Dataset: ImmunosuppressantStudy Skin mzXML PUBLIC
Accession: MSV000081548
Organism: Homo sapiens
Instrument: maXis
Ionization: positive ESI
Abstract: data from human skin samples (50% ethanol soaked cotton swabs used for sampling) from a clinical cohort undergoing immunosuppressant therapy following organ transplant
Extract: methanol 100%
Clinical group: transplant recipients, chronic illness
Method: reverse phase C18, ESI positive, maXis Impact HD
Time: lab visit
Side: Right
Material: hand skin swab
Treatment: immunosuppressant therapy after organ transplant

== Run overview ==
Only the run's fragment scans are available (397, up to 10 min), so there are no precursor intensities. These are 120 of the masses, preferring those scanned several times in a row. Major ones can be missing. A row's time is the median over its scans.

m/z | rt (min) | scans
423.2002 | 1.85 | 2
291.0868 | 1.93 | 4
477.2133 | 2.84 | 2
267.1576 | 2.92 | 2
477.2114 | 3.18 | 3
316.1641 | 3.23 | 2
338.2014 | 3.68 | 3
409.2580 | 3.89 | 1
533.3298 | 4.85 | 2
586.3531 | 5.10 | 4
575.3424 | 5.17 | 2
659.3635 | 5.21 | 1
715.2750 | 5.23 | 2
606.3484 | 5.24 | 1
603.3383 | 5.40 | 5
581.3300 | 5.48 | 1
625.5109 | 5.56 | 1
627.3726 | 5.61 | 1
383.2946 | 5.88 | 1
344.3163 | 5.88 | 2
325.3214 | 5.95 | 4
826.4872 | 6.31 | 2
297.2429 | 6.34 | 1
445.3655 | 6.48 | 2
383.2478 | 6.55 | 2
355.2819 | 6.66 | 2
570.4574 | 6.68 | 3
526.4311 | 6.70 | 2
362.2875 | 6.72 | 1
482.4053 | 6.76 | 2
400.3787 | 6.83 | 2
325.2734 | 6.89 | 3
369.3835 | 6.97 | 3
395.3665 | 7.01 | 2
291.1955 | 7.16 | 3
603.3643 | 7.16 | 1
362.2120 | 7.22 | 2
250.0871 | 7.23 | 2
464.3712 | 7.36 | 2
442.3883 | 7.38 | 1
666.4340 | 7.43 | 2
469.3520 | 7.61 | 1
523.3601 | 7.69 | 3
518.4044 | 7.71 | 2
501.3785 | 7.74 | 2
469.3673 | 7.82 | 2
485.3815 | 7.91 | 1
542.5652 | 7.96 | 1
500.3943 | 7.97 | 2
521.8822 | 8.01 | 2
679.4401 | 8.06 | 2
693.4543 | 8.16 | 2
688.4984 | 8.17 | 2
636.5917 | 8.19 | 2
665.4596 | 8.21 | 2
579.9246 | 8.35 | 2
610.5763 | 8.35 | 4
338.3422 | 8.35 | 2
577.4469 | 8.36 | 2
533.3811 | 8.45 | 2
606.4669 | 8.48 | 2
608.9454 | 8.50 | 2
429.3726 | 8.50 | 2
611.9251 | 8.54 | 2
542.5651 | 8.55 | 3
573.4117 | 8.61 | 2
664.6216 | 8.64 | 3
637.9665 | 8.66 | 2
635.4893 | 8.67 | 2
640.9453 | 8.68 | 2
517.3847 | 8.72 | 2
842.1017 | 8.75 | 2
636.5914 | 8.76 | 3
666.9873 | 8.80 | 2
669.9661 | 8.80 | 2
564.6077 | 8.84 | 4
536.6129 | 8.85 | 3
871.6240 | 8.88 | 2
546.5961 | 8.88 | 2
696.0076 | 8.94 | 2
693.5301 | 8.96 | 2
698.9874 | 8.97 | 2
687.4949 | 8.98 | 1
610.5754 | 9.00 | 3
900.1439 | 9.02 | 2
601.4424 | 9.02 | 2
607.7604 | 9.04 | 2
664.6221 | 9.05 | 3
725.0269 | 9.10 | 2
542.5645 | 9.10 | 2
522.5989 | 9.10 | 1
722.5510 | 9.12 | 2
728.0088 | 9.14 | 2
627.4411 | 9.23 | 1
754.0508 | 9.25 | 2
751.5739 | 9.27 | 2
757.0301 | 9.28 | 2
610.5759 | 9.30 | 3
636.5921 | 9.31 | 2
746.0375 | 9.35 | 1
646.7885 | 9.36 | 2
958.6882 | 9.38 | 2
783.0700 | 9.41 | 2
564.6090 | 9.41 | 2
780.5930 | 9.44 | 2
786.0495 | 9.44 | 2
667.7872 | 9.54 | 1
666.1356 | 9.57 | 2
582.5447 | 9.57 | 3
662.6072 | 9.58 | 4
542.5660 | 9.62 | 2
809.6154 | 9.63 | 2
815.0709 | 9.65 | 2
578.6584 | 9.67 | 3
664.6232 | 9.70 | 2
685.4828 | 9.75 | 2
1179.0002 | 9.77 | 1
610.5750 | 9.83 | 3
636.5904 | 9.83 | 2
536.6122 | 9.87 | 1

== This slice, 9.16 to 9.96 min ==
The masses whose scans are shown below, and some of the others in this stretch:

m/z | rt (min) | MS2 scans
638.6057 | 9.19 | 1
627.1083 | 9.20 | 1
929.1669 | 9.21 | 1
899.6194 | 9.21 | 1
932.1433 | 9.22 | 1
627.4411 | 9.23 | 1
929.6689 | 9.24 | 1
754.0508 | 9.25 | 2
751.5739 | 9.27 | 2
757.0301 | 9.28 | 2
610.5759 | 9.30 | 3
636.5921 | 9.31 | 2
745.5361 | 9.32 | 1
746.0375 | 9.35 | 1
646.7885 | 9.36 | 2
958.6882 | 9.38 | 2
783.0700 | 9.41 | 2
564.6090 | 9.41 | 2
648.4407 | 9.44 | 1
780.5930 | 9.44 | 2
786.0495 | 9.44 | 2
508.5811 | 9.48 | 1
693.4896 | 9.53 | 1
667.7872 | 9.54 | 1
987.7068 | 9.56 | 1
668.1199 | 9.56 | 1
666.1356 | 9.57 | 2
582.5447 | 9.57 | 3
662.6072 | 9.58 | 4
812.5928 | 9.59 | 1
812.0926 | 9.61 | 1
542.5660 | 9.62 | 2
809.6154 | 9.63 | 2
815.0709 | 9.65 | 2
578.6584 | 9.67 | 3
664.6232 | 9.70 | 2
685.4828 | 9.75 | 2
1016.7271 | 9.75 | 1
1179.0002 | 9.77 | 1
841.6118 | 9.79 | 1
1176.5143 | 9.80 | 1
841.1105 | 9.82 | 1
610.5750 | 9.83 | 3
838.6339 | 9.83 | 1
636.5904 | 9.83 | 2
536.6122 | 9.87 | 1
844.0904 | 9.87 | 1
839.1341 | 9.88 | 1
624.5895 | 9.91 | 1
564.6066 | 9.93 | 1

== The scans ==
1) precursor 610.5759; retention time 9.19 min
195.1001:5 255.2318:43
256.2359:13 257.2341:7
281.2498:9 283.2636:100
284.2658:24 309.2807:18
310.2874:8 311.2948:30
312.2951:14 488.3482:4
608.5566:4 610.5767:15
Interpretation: Best ion formula, uncertain: C38H76NO4+. (p = 0.82).
Peaks:
  610.5767 C38H76NO4+ precursor
  311.2948 C20H39O2+
  309.2807 C20H37O2+
  283.2636 C18H35O2+
  255.2318 C16H31O2+
Chance of each structure for C38H76NO4 [M]+:
  bis(2-hexadecanoyloxyethyl)-dimethylazanium, CCCCCCCCCCCCCCCC(=O)OCC[N+](C)(C)CCOC(=O)CCCCCCCCCCCCCCC (31%)
  something else (69%)

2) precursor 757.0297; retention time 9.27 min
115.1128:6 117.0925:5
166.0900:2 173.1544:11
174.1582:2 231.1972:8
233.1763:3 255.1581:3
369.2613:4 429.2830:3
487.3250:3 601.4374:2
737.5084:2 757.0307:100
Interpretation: Fragments with one fitting formula: 173.1544 C10H21O2+, 115.1128 C7H15O+. No formula scored well. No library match.

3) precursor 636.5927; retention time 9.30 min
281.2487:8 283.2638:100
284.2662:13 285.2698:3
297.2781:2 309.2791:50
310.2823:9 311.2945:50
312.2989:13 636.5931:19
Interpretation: Ion C40H78NO4+, likely [M]+ of C40H78NO4; structure open. (p = 0.85). Class: Fatty Acyls.
Peaks:
  636.5931 C40H78NO4+ precursor
  311.2945 C20H39O2+
  309.2791 C20H37O2+
  283.2638 C18H35O2+
  281.2487 C18H33O2+
Chance of each structure for C40H78NO4 [M]+:
  CCCCCCCCC=CCCCCCCCC(=O)OCC[N+](C)(C)CCOC(=O)CCCCCCCCCCCCCCC (in silico) (21%)
  something else (79%)

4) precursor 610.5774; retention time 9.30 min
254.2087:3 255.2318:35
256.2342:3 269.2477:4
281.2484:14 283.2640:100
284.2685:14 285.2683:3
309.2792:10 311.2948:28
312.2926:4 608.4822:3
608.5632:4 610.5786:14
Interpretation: Best ion formula, uncertain: C38H76NO4+. (p = 0.82).
Peaks:
  610.5786 C38H76NO4+ precursor
  311.2948 C20H39O2+
  309.2792 C20H37O2+
  283.2640 C18H35O2+
  281.2484 C18H33O2+
  269.2477 C17H33O2+
  255.2318 C16H31O2+
Chance of each structure for C38H76NO4 [M]+:
  bis(2-hexadecanoyloxyethyl)-dimethylazanium, CCCCCCCCCCCCCCCC(=O)OCC[N+](C)(C)CCOC(=O)CCCCCCCCCCCCCCC (31%)
  something else (69%)

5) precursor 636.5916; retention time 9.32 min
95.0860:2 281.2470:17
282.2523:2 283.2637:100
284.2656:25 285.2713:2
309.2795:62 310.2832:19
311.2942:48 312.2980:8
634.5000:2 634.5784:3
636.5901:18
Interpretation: Ion C40H78NO4+, likely [M]+ of C40H78NO4; structure open. (p = 0.85). Class: Fatty Acyls.
Peaks:
  636.5901 C40H78NO4+ precursor
  311.2942 C20H39O2+
  309.2795 C20H37O2+
  283.2637 C18H35O2+
  281.2470 C18H33O2+
Chance of each structure for C40H78NO4 [M]+:
  CCCCCCCCC=CCCCCCCCC(=O)OCC[N+](C)(C)CCOC(=O)CCCCCCCCCCCCCCC (in silico) (21%)
  something else (79%)

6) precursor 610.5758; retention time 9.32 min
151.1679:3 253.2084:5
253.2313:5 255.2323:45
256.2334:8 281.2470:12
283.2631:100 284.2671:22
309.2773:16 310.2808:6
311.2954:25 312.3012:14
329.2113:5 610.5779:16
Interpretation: Best ion formula, uncertain: C38H76NO4+. (p = 0.82).
Peaks:
  610.5779 C38H76NO4+ precursor
  311.2954 C20H39O2+
  309.2773 C20H37O2+
  283.2631 C18H35O2+
  281.2470 C18H33O2+
  255.2323 C16H31O2+
Chance of each structure for C38H76NO4 [M]+:
  bis(2-hexadecanoyloxyethyl)-dimethylazanium, CCCCCCCCCCCCCCCC(=O)OCC[N+](C)(C)CCOC(=O)CCCCCCCCCCCCCCC (31%)
  something else (69%)

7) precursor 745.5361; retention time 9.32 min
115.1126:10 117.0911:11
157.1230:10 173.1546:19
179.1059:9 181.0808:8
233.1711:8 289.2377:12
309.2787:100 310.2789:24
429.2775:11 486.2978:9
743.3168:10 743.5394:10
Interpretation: Fragments with one fitting formula: 173.1546 C10H21O2+, 157.1230 C9H17O2+, 115.1126 C7H15O+. No formula scored well. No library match.

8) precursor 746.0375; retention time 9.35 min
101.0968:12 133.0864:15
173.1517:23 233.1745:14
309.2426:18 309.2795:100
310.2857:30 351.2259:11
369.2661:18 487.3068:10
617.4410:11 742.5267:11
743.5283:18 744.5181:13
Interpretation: Fragments with one fitting formula: 133.0864 C6H13O3+, 101.0968 C6H13O+. No formula scored well. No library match.

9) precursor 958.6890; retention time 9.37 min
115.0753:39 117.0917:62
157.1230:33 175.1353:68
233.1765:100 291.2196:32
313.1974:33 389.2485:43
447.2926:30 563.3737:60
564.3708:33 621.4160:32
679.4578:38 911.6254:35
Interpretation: Fragments with one fitting formula: 157.1230 C9H17O2+, 117.0917 C6H13O2+. No formula scored well. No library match.

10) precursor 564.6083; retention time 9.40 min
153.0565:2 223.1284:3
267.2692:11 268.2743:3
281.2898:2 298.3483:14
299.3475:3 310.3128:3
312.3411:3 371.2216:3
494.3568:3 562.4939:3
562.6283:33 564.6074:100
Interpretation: Best ion formula, uncertain: C38H78NO+. This scan alone may not settle the call.

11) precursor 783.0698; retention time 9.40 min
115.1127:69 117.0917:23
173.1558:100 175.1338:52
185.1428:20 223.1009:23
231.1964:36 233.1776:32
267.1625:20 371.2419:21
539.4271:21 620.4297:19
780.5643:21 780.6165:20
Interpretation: Fragments with one fitting formula: 117.0917 C6H13O2+, 115.1127 C7H15O+. No formula scored well. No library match.

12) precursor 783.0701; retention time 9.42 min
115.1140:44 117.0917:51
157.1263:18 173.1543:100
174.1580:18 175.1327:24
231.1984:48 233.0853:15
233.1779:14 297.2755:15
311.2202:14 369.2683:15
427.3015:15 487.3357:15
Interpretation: Fragments with one fitting formula: 173.1543 C10H21O2+, 117.0917 C6H13O2+. No formula scored well. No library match.

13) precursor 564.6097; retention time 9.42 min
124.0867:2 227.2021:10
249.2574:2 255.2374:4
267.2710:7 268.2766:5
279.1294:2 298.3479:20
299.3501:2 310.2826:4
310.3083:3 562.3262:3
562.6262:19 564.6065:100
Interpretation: Fragments with one fitting formula: 124.0867 C6H10N3+. No formula scored well. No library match.

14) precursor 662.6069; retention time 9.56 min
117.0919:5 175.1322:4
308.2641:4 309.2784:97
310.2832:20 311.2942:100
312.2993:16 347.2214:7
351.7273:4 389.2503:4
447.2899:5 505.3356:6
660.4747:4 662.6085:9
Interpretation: [M]+ of C42H80NO4; a weak lead is dimethyl-bis[2-[(Z)-octadec-9-enoyl]oxyethyl]azanium, CCCCCCCCC=CCCCCCCCC(=O)OCC[N+](C)(C)CCOC(=O)CCCCCCCC=CCCCCCCCC or something close to it. (p = 0.64).
Peaks:
  662.6085 C42H80NO4+ precursor
  311.2942 C20H39O2+
  309.2784 C20H37O2+
  117.0919 C6H13O2+

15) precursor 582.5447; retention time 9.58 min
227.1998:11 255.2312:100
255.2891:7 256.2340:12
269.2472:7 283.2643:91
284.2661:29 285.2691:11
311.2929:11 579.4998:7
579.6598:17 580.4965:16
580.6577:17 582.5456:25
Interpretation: Ranked ion formulas (unconfirmed): C36H72NO4+, score 0.58. Assuming C36H72NO4+: peaks explained: 311.2929 C20H39O2+, 283.2643 C18H35O2+, 269.2472 C17H33O2+, 255.2312 C16H31O2+, 227.1998 C14H27O2+. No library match.

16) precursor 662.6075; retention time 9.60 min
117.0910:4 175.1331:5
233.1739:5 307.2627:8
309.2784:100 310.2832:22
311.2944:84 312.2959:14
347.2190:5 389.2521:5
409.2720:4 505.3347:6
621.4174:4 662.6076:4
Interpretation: [M]+ of C42H80NO4; a weak lead is dimethyl-bis[2-[(Z)-octadec-9-enoyl]oxyethyl]azanium, CCCCCCCCC=CCCCCCCCC(=O)OCC[N+](C)(C)CCOC(=O)CCCCCCCC=CCCCCCCCC or something close to it. (p = 0.65).
Peaks:
  662.6076 C42H80NO4+ precursor
  311.2944 C20H39O2+
  309.2784 C20H37O2+
  307.2627 C20H35O2+
  233.1739 C12H25O4+
  175.1331 C9H19O3+

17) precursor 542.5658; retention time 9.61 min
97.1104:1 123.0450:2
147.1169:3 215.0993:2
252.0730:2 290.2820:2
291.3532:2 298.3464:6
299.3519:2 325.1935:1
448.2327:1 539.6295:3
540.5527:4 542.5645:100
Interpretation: Best ion formula, uncertain: C38H72N+.

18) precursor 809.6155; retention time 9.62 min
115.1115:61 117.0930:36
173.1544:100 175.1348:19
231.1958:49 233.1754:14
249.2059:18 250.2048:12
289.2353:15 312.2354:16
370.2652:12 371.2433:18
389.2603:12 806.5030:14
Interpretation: Fragments with one fitting formula: 173.1544 C10H21O2+. No formula scored well. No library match.

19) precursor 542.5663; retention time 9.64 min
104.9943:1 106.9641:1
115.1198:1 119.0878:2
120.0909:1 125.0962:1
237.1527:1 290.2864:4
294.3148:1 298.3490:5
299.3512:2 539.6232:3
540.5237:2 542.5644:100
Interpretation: Best ion formula, uncertain: C38H72N+.

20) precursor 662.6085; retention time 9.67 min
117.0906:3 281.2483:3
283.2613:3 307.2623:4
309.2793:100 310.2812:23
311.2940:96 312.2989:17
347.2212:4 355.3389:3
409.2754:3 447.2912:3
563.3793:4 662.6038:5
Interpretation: [M]+ of C42H80NO4; a weak lead is dimethyl-bis[2-[(Z)-octadec-9-enoyl]oxyethyl]azanium, CCCCCCCCC=CCCCCCCCC(=O)OCC[N+](C)(C)CCOC(=O)CCCCCCCC=CCCCCCCCC or something close to it. (p = 0.66).
Peaks:
  662.6038 C42H80NO4+ precursor
  311.2940 C20H39O2+
  309.2793 C20H37O2+

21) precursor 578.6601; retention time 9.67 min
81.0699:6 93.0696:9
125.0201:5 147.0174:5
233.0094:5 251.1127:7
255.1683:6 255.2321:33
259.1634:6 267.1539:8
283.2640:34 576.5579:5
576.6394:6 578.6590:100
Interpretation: Best ion formula, uncertain: C40H84N+. This scan alone may not settle the call.

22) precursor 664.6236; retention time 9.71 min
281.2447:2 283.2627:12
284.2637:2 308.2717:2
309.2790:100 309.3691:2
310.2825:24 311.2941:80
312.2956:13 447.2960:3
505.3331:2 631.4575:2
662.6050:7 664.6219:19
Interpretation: Best ion formula, uncertain: C42H82NO4+. This scan alone may not settle the call. (p = 0.72).
Peaks:
  664.6219 C42H82NO4+ precursor
  311.2941 C20H39O2+
  309.2790 C20H37O2+
  283.2627 C18H35O2+
Chance of each structure for C42H82NO4 [M]+:
  CCCCCCCCC=CCCCCCCCC(=O)OCC[N+](C)(C)CCOC(=O)CCCCCCCCCCCCCCCCC (in silico) (10%)
  something else (90%)

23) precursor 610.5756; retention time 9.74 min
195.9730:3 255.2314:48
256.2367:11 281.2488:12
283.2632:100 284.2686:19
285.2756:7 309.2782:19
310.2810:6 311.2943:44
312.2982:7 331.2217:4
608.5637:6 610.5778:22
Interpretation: Best ion formula, uncertain: C38H76NO4+. (p = 0.82).
Peaks:
  610.5778 C38H76NO4+ precursor
  311.2943 C20H39O2+
  309.2782 C20H37O2+
  283.2632 C18H35O2+
  281.2488 C18H33O2+
  255.2314 C16H31O2+
Chance of each structure for C38H76NO4 [M]+:
  bis(2-hexadecanoyloxyethyl)-dimethylazanium, CCCCCCCCCCCCCCCC(=O)OCC[N+](C)(C)CCOC(=O)CCCCCCCCCCCCCCC (31%)
  something else (69%)

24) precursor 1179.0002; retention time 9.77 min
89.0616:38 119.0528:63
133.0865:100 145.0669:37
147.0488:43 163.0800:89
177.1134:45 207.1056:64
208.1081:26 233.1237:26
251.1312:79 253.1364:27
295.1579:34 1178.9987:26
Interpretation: Fragments with one fitting formula: 133.0865 C6H13O3+. Commonly read as 133.0865 (polyethylene glycol unit), though other structures fit. No formula scored well. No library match.

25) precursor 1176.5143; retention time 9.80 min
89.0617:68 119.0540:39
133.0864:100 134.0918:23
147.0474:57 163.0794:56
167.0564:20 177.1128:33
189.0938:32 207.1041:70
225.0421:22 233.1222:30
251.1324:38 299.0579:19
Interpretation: Fragments with one fitting formula: 133.0864 C6H13O3+. Commonly read as 133.0864 (polyethylene glycol unit), though other structures fit. No formula scored well. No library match.

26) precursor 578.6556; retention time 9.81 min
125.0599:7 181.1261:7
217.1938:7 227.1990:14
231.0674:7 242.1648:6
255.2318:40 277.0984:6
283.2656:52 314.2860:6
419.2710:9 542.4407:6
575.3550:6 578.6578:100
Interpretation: Best ion formula, uncertain: C40H84N+. This scan alone may not settle the call. Some main peaks are unassigned, so the spectrum may be mixed.

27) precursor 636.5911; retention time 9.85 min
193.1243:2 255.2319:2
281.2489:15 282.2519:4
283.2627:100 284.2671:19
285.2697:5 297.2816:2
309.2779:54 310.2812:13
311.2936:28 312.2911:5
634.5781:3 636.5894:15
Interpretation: Ion C40H78NO4+, likely [M]+ of C40H78NO4; structure open. (p = 0.85). Class: Fatty Acyls.
Peaks:
  636.5894 C40H78NO4+ precursor
  312.2911 C19H38NO2+
  311.2936 C20H39O2+
  309.2779 C20H37O2+
  283.2627 C18H35O2+
  281.2489 C18H33O2+
Chance of each structure for C40H78NO4 [M]+:
  CCCCCCCCC=CCCCCCCCC(=O)OCC[N+](C)(C)CCOC(=O)CCCCCCCCCCCCCCC (in silico) (21%)
  something else (79%)

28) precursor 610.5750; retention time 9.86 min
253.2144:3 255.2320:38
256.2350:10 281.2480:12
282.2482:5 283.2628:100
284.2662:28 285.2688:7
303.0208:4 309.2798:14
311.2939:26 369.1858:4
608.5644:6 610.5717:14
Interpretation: Best ion formula, uncertain: C38H76NO4+. (p = 0.82).
Peaks:
  311.2939 C20H39O2+
  309.2798 C20H37O2+
  283.2628 C18H35O2+
  281.2480 C18H33O2+
  255.2320 C16H31O2+
Chance of each structure for C38H76NO4 [M]+:
  bis(2-hexadecanoyloxyethyl)-dimethylazanium, CCCCCCCCCCCCCCCC(=O)OCC[N+](C)(C)CCOC(=O)CCCCCCCCCCCCCCC (31%)
  something else (69%)

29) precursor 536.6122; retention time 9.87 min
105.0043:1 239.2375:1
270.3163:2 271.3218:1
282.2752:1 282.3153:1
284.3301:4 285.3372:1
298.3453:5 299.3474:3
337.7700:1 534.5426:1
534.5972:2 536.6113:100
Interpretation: Composition C37H78N+; not identified further. (p = 0.96). Class: Organonitrogen compounds.
Peaks:
  536.6113 C37H78N+ precursor
  298.3453 C20H44N+
  284.3301 C19H42N+
  282.3153 C19H40N+
  270.3163 C18H40N+
Chance of each structure:
  heptadecyl-dimethyl-octadecylazanium, CCCCCCCCCCCCCCCCCC[N+](C)(C)CCCCCCCCCCCCCCCCC as [M]+ (19%)
  N-methyl-N-octadecyloctadecan-1-amine, CCCCCCCCCCCCCCCCCCN(C)CCCCCCCCCCCCCCCCCC as [M+H]+ (3%)
  something else (78%)

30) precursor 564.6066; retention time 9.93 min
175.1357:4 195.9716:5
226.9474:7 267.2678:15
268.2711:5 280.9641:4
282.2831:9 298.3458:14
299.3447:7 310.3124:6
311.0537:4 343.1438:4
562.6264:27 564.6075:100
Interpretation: Composition C38H78NO+; not identified further. This scan alone may not settle the call.

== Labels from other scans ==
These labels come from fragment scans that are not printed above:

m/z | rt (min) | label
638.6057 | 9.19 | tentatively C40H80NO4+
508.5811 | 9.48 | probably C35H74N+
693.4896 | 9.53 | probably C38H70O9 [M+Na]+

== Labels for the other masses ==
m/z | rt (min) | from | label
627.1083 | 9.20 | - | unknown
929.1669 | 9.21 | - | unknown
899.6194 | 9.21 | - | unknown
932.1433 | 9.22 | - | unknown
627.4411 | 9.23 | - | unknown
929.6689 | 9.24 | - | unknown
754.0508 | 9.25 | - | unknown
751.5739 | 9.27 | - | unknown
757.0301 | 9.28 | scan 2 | unknown
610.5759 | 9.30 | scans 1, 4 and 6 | tentatively C38H76NO4+
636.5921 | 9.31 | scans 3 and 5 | probably C40H78NO4 [M]+
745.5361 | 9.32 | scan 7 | unknown
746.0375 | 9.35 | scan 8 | unknown
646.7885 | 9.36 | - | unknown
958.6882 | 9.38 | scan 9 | unknown
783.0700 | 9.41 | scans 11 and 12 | unknown
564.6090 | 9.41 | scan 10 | tentatively C38H78NO+
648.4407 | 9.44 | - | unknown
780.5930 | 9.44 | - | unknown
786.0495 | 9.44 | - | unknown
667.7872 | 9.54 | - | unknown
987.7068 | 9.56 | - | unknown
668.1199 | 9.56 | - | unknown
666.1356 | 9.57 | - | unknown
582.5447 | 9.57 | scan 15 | unknown
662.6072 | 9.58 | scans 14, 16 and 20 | tentatively dimethyl-bis[2-[(Z)-octadec-9-enoyl]oxyethyl]azanium or an isomer, C42H80NO4 [M]+, usually a lab contaminant
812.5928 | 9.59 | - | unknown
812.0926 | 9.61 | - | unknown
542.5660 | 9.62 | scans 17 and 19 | tentatively C38H72N+
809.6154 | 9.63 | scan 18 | unknown
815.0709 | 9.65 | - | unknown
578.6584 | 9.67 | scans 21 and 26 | tentatively C40H84N+
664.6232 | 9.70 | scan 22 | tentatively C42H82NO4+
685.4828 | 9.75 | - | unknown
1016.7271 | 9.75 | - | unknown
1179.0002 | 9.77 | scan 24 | unknown
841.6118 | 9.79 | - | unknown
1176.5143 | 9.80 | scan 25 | unknown
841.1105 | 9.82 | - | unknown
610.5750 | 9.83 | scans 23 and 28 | tentatively C38H76NO4+
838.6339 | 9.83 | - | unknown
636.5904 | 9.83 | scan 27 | probably C40H78NO4 [M]+
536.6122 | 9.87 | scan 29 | C37H78N+
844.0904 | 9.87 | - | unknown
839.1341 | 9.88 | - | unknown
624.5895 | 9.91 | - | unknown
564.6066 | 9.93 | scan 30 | probably C38H78NO+